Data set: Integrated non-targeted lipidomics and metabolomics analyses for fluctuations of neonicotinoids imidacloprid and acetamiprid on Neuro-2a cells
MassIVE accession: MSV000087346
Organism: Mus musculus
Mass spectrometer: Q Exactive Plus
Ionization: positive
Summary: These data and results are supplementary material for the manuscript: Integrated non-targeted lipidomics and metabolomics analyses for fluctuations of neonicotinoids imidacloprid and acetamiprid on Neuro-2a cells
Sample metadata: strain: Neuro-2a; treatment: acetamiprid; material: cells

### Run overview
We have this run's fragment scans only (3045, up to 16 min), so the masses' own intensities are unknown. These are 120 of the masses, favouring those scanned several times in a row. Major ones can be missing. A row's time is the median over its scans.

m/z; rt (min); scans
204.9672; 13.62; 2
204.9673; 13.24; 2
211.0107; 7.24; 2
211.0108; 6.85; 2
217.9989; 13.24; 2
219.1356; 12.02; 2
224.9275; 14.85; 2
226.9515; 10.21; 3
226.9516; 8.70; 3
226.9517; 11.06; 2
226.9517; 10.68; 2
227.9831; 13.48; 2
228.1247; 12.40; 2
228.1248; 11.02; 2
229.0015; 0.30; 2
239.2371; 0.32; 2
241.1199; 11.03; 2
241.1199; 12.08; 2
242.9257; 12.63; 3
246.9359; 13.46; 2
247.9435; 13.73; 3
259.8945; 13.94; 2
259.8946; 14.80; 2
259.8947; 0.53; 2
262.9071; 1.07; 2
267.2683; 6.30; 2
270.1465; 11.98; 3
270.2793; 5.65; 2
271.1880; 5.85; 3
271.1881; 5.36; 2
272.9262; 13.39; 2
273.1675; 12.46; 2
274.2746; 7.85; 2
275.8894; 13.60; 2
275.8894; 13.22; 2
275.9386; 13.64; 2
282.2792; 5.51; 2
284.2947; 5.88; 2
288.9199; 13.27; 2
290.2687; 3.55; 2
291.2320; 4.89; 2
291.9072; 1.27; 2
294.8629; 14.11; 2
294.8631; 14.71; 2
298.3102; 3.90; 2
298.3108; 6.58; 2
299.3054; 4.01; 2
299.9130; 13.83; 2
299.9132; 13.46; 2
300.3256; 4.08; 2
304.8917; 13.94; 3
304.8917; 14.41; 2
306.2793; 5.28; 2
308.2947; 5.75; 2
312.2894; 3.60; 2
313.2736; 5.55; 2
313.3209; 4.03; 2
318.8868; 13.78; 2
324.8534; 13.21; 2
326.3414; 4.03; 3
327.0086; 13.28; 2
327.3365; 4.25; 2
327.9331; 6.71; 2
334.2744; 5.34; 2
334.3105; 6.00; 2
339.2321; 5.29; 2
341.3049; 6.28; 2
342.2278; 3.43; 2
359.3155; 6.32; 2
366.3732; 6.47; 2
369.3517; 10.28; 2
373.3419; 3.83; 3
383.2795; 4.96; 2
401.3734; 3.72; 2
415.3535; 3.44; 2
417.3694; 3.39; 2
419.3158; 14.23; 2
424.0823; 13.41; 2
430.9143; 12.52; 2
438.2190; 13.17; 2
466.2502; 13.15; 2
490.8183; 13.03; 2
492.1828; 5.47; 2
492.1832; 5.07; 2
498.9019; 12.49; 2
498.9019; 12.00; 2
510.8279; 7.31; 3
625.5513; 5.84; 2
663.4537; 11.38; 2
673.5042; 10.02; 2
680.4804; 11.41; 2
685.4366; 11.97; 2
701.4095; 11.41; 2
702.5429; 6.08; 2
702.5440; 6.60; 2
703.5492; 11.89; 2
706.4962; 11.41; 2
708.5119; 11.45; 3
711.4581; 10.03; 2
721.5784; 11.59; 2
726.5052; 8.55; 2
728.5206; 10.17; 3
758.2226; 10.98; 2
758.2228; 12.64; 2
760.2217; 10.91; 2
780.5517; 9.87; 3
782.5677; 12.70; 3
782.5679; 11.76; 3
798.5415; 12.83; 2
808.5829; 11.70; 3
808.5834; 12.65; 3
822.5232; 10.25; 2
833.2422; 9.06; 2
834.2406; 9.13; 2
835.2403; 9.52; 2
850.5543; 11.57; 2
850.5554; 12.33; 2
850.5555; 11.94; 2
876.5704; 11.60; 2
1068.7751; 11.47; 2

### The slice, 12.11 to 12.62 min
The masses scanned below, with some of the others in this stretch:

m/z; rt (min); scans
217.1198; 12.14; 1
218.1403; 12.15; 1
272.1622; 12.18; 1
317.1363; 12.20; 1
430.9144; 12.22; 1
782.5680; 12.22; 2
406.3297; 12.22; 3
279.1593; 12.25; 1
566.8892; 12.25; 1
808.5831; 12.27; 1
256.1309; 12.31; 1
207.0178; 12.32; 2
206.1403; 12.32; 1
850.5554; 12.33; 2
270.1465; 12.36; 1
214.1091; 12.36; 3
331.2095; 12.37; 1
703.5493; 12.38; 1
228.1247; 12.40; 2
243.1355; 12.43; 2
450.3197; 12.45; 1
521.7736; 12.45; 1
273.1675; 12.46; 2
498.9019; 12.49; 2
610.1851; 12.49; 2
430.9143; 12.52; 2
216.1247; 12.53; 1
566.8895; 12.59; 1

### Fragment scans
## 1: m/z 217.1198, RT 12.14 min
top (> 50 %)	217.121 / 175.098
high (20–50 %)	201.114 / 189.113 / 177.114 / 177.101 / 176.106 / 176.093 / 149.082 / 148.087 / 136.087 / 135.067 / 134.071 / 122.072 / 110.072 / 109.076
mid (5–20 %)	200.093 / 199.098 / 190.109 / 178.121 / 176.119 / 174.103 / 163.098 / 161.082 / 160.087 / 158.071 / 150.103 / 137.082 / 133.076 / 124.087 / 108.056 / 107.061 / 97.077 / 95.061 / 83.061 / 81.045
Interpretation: Ion formula probably C10H13N6+. A better scan would help confirm this.
Assigned peaks:
81.045 = C4H5N2+ (loss of C6H8N4)
83.061 = C4H7N2+ (loss of C6H6N4)
95.061 = C5H7N2+ (loss of C5H6N4)
97.077 = C5H9N2+ (loss of C5H4N4)
107.061 = C6H7N2+ (loss of C4H6N4)
108.056 = C5H6N3+ (loss of C5H7N3)
109.076 = C6H9N2+ (loss of C4H4N4)
110.072 = C5H8N3+ (loss of C5H5N3)
122.072 = C6H8N3+ (loss of C4H5N3)
124.087 = C6H10N3+ (loss of C4H3N3)
133.076 = C8H9N2+ (loss of C2H4N4)
134.071 = C7H8N3+ (loss of C3H5N3)
135.067 = C6H7N4+ (loss of C4H6N2)
136.087 = C7H10N3+ (loss of C3H3N3)
137.082 = C6H9N4+ (loss of C4H4N2)
148.087 = C8H10N3+ (loss of C2H3N3)
149.082 = C7H9N4+ (loss of C3H4N2)
150.103 = C8H12N3+ (loss of C2HN3)
158.071 = C9H8N3+ (loss of CH5N3)
160.087 = C9H10N3+ (loss of CH3N3)
161.082 = C8H9N4+ (loss of C2H4N2)
163.098 = C8H11N4+ (loss of C2H2N2)
175.098 = C9H11N4+ (loss of CH2N2)
176.093 = C8H10N5+ (loss of C2H3N)
176.106 = C9H12N4+•
177.101 = C8H11N5+•
190.109 = C9H12N5+ (loss of HCN)
200.093 = C10H10N5+ (loss of NH3)
217.121 = C10H13N6+ precursor

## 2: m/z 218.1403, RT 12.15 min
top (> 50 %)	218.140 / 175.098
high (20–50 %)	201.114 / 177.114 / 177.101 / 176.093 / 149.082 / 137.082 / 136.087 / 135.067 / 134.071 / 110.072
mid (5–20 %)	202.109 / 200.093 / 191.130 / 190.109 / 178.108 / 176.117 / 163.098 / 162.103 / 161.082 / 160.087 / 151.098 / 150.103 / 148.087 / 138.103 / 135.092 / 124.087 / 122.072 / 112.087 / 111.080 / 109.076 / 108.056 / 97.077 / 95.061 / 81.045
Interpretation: Ion formula probably C11H16N5+. This spectrum alone may not be enough to confirm it.
Assigned peaks:
81.045 = C4H5N2+ (loss of C7H11N3)
95.061 = C5H7N2+ (loss of C6H9N3)
97.077 = C5H9N2+ (loss of C6H7N3)
108.056 = C5H6N3+ (loss of C6H10N2)
109.076 = C6H9N2+ (loss of C5H7N3)
110.072 = C5H8N3+ (loss of C6H8N2)
112.087 = C5H10N3+ (loss of C6H6N2)
122.072 = C6H8N3+ (loss of C5H8N2)
124.087 = C6H10N3+ (loss of C5H6N2)
134.071 = C7H8N3+ (loss of C4H8N2)
135.067 = C6H7N4+ (loss of C5H9N)
135.092 = C8H11N2+ (loss of C3H5N3)
136.087 = C7H10N3+ (loss of C4H6N2)
137.082 = C6H9N4+ (loss of C5H7N)
138.103 = C7H12N3+ (loss of C4H4N2)
148.087 = C8H10N3+ (loss of C3H6N2)
149.082 = C7H9N4+ (loss of C4H7N)
150.103 = C8H12N3+ (loss of C3H4N2)
151.098 = C7H11N4+ (loss of C4H5N)
160.087 = C9H10N3+ (loss of C2H6N2)
161.082 = C8H9N4+ (loss of C3H7N)
162.103 = C9H12N3+ (loss of C2H4N2)
163.098 = C8H11N4+ (loss of C3H5N)
175.098 = C9H11N4+ (loss of C2H5N)
176.093 = C8H10N5+ (loss of C3H6)
177.101 = C8H11N5+•
178.108 = C8H12N5+ (loss of C3H4)
190.109 = C9H12N5+ (loss of C2H4)
191.130 = C10H15N4+ (loss of HCN)
201.114 = C11H13N4+ (loss of NH3)
202.109 = C10H12N5+ (loss of CH4)
218.140 = C11H16N5+ precursor

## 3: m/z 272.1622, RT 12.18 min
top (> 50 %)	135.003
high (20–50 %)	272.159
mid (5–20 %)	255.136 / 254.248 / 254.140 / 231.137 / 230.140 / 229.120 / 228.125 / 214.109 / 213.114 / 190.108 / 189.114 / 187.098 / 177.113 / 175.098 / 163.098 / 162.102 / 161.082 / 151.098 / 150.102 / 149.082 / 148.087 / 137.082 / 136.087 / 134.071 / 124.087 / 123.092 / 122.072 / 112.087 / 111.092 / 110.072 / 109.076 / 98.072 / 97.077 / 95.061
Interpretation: Ion formula probably C13H18N7+. Another ion of the same compound would help confirm this.
Assigned peaks:
95.061 = C5H7N2+ (loss of C8H11N5)
97.077 = C5H9N2+ (loss of C8H9N5)
98.072 = C4H8N3+ (loss of C9H10N4)
109.076 = C6H9N2+ (loss of C7H9N5)
110.072 = C5H8N3+ (loss of C8H10N4)
111.092 = C6H11N2+ (loss of C7H7N5)
112.087 = C5H10N3+ (loss of C8H8N4)
122.072 = C6H8N3+ (loss of C7H10N4)
123.092 = C7H11N2+ (loss of C6H7N5)
124.087 = C6H10N3+ (loss of C7H8N4)
134.071 = C7H8N3+ (loss of C6H10N4)
136.087 = C7H10N3+ (loss of C6H8N4)
137.082 = C6H9N4+ (loss of C7H9N3)
148.087 = C8H10N3+ (loss of C5H8N4)
149.082 = C7H9N4+ (loss of C6H9N3)
150.102 = C8H12N3+ (loss of C5H6N4)
151.098 = C7H11N4+ (loss of C6H7N3)
161.082 = C8H9N4+ (loss of C5H9N3)
162.102 = C9H12N3+ (loss of C4H6N4)
163.098 = C8H11N4+ (loss of C5H7N3)
175.098 = C9H11N4+ (loss of C4H7N3)
187.098 = C10H11N4+ (loss of C3H7N3)
189.114 = C10H13N4+ (loss of C3H5N3)
213.114 = C12H13N4+ (loss of CH5N3)
214.109 = C11H12N5+ (loss of C2H6N2)
228.125 = C12H14N5+ (loss of CH4N2)
229.120 = C11H13N6+ (loss of C2H5N)
230.140 = C12H16N5+ (loss of CH2N2)
255.136 = C13H15N6+ (loss of NH3)

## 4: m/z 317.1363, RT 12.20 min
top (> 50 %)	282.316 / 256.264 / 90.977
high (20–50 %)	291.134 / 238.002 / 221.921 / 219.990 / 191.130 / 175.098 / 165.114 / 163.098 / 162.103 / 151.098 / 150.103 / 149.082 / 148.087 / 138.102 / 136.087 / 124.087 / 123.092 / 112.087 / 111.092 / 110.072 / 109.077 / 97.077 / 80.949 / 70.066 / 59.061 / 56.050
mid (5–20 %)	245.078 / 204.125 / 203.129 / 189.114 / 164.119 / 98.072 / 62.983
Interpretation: Small ions: 165.114 C8H13N4+, 164.119 C9H14N3+, 163.098 C8H11N4+, 162.103 C9H12N3+, 150.103 C8H12N3+, 148.087 C8H10N3+, 138.102 C7H12N3+, 136.087 C7H10N3+, 124.087 C6H10N3+, 123.092 C7H11N2+, 112.087 C5H10N3+, 111.092 C6H11N2+, 110.072 C5H8N3+, 109.077 C6H9N2+, 98.072 C4H8N3+, 97.077 C5H9N2+, 70.066 C4H8N+, 59.061 C2H7N2+, 56.050 C3H6N+. No formula scored well. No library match.

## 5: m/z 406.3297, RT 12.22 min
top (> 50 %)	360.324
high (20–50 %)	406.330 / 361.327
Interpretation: C23H45NNaO3+; most likely C23H45NO3 as [M+Na]+. No structure assigned.
Assigned peaks:
360.324 = C22H43NNaO+ (loss of CH2O2)
406.330 = C23H45NNaO3+ precursor
Ranked candidates for C23H45NO3 [M+Na]+:
Serinolamide A, CCCCCCCCCCCCCC=CCCC(=O)N(C)C(CO)COC 0.26
11-(dodecanoylamino)undecanoic acid, CCCCCCCCCCCC(=O)NCCCCCCCCCCC(=O)O 0.04
something else 0.70

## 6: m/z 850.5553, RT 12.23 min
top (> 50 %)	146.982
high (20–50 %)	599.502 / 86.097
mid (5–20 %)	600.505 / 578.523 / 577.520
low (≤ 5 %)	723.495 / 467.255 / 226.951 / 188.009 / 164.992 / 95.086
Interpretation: Ion formula probably C47H81NO10P+. This spectrum alone may not be enough to confirm it. Much of the strong signal is not assigned to this ion.

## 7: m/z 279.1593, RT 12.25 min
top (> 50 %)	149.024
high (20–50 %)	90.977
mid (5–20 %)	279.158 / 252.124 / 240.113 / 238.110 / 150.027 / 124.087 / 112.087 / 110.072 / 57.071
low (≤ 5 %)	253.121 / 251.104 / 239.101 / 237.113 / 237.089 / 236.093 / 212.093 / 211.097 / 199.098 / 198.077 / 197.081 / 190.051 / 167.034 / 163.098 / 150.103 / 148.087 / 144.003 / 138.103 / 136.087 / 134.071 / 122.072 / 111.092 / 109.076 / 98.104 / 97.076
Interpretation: [M+H]+ of C16H22O4; a weak lead is Diisobutyl phthalate, CC(C)COC(=O)c1ccccc1C(=O)OCC(C)C or something close to it. Likely class: Benzene and substituted derivatives.
Assigned peaks:
57.071 = C4H9+
149.024 = C8H5O3+ (loss of C8H18O)
279.158 = C16H23O4+ precursor
Ranked candidates for C16H22O4 [M+H]+:
Diisobutyl phthalate, CC(C)COC(=O)c1ccccc1C(=O)OCC(C)C 0.07
Octyl hydrogen phthalate, CCCCCCCCOC(=O)c1ccccc1C(=O)O 0.05
CC(C)COC(=O)c1ccccc1C(=O)OC(C)(C)C 0.03
Dibutyl phthalate, CCCCOC(=O)c1ccccc1C(=O)OCCCC 0.03
something else 0.82

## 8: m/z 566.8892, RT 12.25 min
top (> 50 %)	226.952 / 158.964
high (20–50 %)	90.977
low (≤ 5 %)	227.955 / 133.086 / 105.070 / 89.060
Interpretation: Likely salt cluster ion.

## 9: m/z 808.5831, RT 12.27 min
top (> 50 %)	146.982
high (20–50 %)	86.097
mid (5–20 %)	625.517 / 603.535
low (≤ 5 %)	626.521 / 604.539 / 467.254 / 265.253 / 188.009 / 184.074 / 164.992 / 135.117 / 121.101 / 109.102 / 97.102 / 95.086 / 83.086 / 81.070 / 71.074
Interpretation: C44H84NNaO8P+; most likely C44H84NO8P as [M+Na]+. No structure assigned. Likely class: Glycerophospholipids.
Assigned peaks:
86.097 = C5H12N+
95.086 = C7H11+
109.102 = C8H13+
146.982 = C2H5NaO4P+
188.009 = C4H8NNaO4P+

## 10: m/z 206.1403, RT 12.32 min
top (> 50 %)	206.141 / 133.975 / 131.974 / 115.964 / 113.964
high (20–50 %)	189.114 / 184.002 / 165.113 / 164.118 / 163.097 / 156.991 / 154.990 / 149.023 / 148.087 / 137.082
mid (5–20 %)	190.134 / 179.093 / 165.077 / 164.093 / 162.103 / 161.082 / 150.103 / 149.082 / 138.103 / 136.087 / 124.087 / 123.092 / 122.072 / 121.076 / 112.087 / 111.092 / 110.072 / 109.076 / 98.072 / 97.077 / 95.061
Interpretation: Ion formula probably C10H16N5+. This spectrum alone may not be enough to confirm it.

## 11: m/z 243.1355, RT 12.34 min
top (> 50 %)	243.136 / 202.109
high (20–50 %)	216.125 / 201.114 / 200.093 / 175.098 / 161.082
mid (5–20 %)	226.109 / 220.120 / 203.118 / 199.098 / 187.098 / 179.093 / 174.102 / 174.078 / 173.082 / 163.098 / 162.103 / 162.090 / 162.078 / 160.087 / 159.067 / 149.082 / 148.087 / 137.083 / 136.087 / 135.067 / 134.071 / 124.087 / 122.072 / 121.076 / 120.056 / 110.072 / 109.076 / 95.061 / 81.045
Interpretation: Precursor loses NH3 to 226.109, HCN to 216.125. Tentative formulas, best first: C12H15N6+ 0.69. Under C12H15N6+: fragment formulas: 226.109 C12H12N5+, 216.125 C11H14N5+, 202.109 C10H12N5+, 201.114 C11H13N4+, 200.093 C10H10N5+, 199.098 C11H11N4+, 187.098 C10H11N4+, 175.098 C9H11N4+, 174.102 C10H12N3+, 174.078 C8H8N5+, 173.082 C9H9N4+, 163.098 C8H11N4+, 162.103 C9H12N3+, 162.078 C7H8N5+, 161.082 C8H9N4+, 160.087 C9H10N3+, 159.067 C8H7N4+, 149.082 C7H9N4+, 148.087 C8H10N3+, 137.083 C6H9N4+, 136.087 C7H10N3+, 135.067 C6H7N4+, 134.071 C7H8N3+, 124.087 C6H10N3+, 122.072 C6H8N3+, 121.076 C7H9N2+, 120.056 C6H6N3+, 110.072 C5H8N3+, 109.076 C6H9N2+, 95.061 C5H7N2+, 81.045 C4H5N2+. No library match.

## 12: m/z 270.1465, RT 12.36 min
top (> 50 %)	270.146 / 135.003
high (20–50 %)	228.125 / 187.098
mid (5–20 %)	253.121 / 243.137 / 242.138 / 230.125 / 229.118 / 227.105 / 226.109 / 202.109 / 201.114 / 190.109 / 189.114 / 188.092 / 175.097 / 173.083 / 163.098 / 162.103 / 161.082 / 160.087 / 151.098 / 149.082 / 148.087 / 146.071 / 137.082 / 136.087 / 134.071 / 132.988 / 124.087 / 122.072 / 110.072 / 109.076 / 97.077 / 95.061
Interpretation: Precursor loses NH3 to 253.121, HCN to 243.137. Small ions: 173.083 C9H9N4+, 162.103 C9H12N3+, 149.082 C7H9N4+, 136.087 C7H10N3+, 134.071 C7H8N3+, 124.087 C6H10N3+, 122.072 C6H8N3+, 110.072 C5H8N3+, 109.076 C6H9N2+, 97.077 C5H9N2+, 95.061 C5H7N2+. No formula scored well. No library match.

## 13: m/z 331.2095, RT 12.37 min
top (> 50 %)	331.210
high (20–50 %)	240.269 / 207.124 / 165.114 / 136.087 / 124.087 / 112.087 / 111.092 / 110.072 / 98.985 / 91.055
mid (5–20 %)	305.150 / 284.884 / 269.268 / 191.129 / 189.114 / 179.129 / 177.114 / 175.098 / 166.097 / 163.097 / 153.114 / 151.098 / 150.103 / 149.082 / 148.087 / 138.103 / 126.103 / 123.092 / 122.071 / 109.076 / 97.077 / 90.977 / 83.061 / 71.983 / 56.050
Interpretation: Small ions: 166.097 C8H12N3O+, 153.114 C7H13N4+, 150.103 C8H12N3+, 149.082 C7H9N4+, 148.087 C8H10N3+, 138.103 C7H12N3+, 136.087 C7H10N3+, 126.103 C6H12N3+, 124.087 C6H10N3+, 123.092 C7H11N2+, 122.071 C6H8N3+, 112.087 C5H10N3+, 111.092 C6H11N2+, 110.072 C5H8N3+, 109.076 C6H9N2+, 97.077 C5H9N2+, 91.055 C7H7+, 83.061 C4H7N2+, 56.050 C3H6N+. No formula scored well. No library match.

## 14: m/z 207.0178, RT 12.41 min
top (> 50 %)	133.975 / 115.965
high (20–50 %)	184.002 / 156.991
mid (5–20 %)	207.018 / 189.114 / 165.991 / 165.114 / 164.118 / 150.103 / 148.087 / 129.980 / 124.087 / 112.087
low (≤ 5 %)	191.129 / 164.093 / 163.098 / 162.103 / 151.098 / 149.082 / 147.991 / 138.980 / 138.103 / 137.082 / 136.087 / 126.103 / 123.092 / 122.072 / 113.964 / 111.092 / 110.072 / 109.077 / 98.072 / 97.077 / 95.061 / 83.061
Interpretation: No formula scored well. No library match.

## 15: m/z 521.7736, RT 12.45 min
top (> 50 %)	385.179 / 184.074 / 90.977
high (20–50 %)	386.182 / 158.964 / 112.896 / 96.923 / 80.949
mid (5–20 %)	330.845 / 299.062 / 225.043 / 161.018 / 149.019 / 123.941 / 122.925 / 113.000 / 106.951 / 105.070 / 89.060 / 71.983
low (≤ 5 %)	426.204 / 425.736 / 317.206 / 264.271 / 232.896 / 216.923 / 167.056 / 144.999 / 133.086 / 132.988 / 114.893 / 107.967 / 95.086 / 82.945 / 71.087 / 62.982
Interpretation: Likely inorganic or metal-containing ion. A better scan would help confirm this.

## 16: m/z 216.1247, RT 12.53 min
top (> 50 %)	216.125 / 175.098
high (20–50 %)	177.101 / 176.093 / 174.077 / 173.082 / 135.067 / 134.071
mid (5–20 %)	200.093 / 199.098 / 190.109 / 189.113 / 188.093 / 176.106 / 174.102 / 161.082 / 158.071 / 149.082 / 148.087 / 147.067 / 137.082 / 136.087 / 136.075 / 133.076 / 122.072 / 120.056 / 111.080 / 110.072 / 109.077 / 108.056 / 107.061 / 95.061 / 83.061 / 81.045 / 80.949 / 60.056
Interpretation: Ion formula probably C11H14N5+. This spectrum alone may not be enough to confirm it.
Assigned peaks:
81.045 = C4H5N2+ (loss of C7H9N3)
83.061 = C4H7N2+ (loss of C7H7N3)
95.061 = C5H7N2+ (loss of C6H7N3)
107.061 = C6H7N2+ (loss of C5H7N3)
108.056 = C5H6N3+ (loss of C6H8N2)
109.077 = C6H9N2+ (loss of C5H5N3)
110.072 = C5H8N3+ (loss of C6H6N2)
120.056 = C6H6N3+ (loss of C5H8N2)
122.072 = C6H8N3+ (loss of C5H6N2)
133.076 = C8H9N2+ (loss of C3H5N3)
134.071 = C7H8N3+ (loss of C4H6N2)
135.067 = C6H7N4+ (loss of C5H7N)
136.087 = C7H10N3+ (loss of C4H4N2)
137.082 = C6H9N4+ (loss of C5H5N)
147.067 = C7H7N4+ (loss of C4H7N)
148.087 = C8H10N3+ (loss of C3H4N2)
149.082 = C7H9N4+ (loss of C4H5N)
158.071 = C9H8N3+ (loss of C2H6N2)
161.082 = C8H9N4+ (loss of C3H5N)
173.082 = C9H9N4+ (loss of C2H5N)
174.077 = C8H8N5+ (loss of C3H6)
175.098 = C9H11N4+ (loss of C2H3N)
176.093 = C8H10N5+ (loss of C3H4)
176.106 = C9H12N4+•
188.093 = C9H10N5+ (loss of C2H4)
189.113 = C10H13N4+ (loss of HCN)
190.109 = C9H12N5+ (loss of C2H2)
199.098 = C11H11N4+ (loss of NH3)
200.093 = C10H10N5+ (loss of CH4)
216.125 = C11H14N5+ precursor

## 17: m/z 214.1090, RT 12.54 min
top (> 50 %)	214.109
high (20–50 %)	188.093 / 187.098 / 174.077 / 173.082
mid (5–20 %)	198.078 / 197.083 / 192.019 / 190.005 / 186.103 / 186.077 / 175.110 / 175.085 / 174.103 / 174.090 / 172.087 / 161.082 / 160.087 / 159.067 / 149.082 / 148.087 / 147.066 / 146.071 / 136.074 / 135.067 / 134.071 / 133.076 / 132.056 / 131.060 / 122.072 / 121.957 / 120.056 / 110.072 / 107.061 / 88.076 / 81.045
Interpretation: Ion formula probably C11H12N5+. This spectrum alone may not be enough to confirm it.
Assigned peaks:
81.045 = C4H5N2+ (loss of C7H7N3)
107.061 = C6H7N2+ (loss of C5H5N3)
110.072 = C5H8N3+ (loss of C6H4N2)
120.056 = C6H6N3+ (loss of C5H6N2)
122.072 = C6H8N3+ (loss of C5H4N2)
131.060 = C8H7N2+ (loss of C3H5N3)
132.056 = C7H6N3+ (loss of C4H6N2)
133.076 = C8H9N2+ (loss of C3H3N3)
134.071 = C7H8N3+ (loss of C4H4N2)
135.067 = C6H7N4+ (loss of C5H5N)
136.074 = C6H8N4+•
146.071 = C8H8N3+ (loss of C3H4N2)
147.066 = C7H7N4+ (loss of C4H5N)
148.087 = C8H10N3+ (loss of C3H2N2)
149.082 = C7H9N4+ (loss of C4H3N)
159.067 = C8H7N4+ (loss of C3H5N)
160.087 = C9H10N3+ (loss of C2H2N2)
161.082 = C8H9N4+ (loss of C3H3N)
172.087 = C10H10N3+ (loss of CH2N2)
173.082 = C9H9N4+ (loss of C2H3N)
174.077 = C8H8N5+ (loss of C3H4)
174.090 = C9H10N4+•
174.103 = C10H12N3+ (loss of CN2)
175.085 = C8H9N5+•
186.077 = C9H8N5+ (loss of C2H4)
187.098 = C10H11N4+ (loss of HCN)
188.093 = C9H10N5+ (loss of C2H2)
197.083 = C11H9N4+ (loss of NH3)
198.078 = C10H8N5+ (loss of CH4)
214.109 = C11H12N5+ precursor

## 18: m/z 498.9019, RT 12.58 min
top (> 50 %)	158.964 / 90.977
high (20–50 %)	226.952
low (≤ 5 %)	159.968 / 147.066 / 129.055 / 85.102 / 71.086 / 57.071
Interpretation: Likely salt cluster ion.

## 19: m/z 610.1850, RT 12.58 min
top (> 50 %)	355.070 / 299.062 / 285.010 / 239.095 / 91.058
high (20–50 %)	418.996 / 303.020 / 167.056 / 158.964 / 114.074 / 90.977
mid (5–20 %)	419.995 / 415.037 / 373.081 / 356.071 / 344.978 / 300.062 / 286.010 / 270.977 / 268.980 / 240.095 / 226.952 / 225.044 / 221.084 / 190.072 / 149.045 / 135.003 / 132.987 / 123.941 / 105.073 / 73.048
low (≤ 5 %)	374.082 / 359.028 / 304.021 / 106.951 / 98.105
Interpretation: Likely siloxane background ion.

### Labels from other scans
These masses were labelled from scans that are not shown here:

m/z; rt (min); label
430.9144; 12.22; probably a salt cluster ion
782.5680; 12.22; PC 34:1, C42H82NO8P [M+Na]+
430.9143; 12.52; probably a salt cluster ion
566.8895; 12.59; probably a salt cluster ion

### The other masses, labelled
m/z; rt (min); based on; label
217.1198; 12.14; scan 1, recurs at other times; tentatively C10H13N6+ (perhaps background, or a peak's tail)
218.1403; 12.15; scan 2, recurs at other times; tentatively C11H16N5+ (perhaps background, or a peak's tail)
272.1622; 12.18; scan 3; tentatively C13H18N7+
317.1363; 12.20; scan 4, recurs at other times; no label (perhaps background, or a peak's tail)
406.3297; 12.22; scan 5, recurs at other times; probably C23H45NO3 [M+Na]+ (perhaps background, or a peak's tail)
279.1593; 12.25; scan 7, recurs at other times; tentatively Diisobutyl phthalate or an isomer, C16H22O4 [M+H]+, usually a lab contaminant (perhaps background, or a peak's tail)
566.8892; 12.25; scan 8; probably a salt cluster ion
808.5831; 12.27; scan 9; probably C44H84NO8P [M+Na]+
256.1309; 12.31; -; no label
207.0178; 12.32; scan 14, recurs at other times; no label (perhaps background, or a peak's tail)
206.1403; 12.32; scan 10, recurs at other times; tentatively C10H16N5+ (perhaps background, or a peak's tail)
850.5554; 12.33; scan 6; tentatively C47H81NO10P+ (the spectrum may be mixed)
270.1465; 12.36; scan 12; no label
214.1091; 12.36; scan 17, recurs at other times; tentatively C11H12N5+ (perhaps background, or a peak's tail)
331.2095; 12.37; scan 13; no label
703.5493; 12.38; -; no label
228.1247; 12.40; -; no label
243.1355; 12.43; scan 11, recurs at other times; no label (perhaps background, or a peak's tail)
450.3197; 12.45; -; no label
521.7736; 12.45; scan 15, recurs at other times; probably an inorganic or metal-containing ion (perhaps background, or a peak's tail)
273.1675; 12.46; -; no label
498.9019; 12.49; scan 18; probably a salt cluster ion
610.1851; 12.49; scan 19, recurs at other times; probably a siloxane background ion (perhaps background, or a peak's tail)
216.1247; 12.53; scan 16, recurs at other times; tentatively C11H14N5+ (perhaps background, or a peak's tail)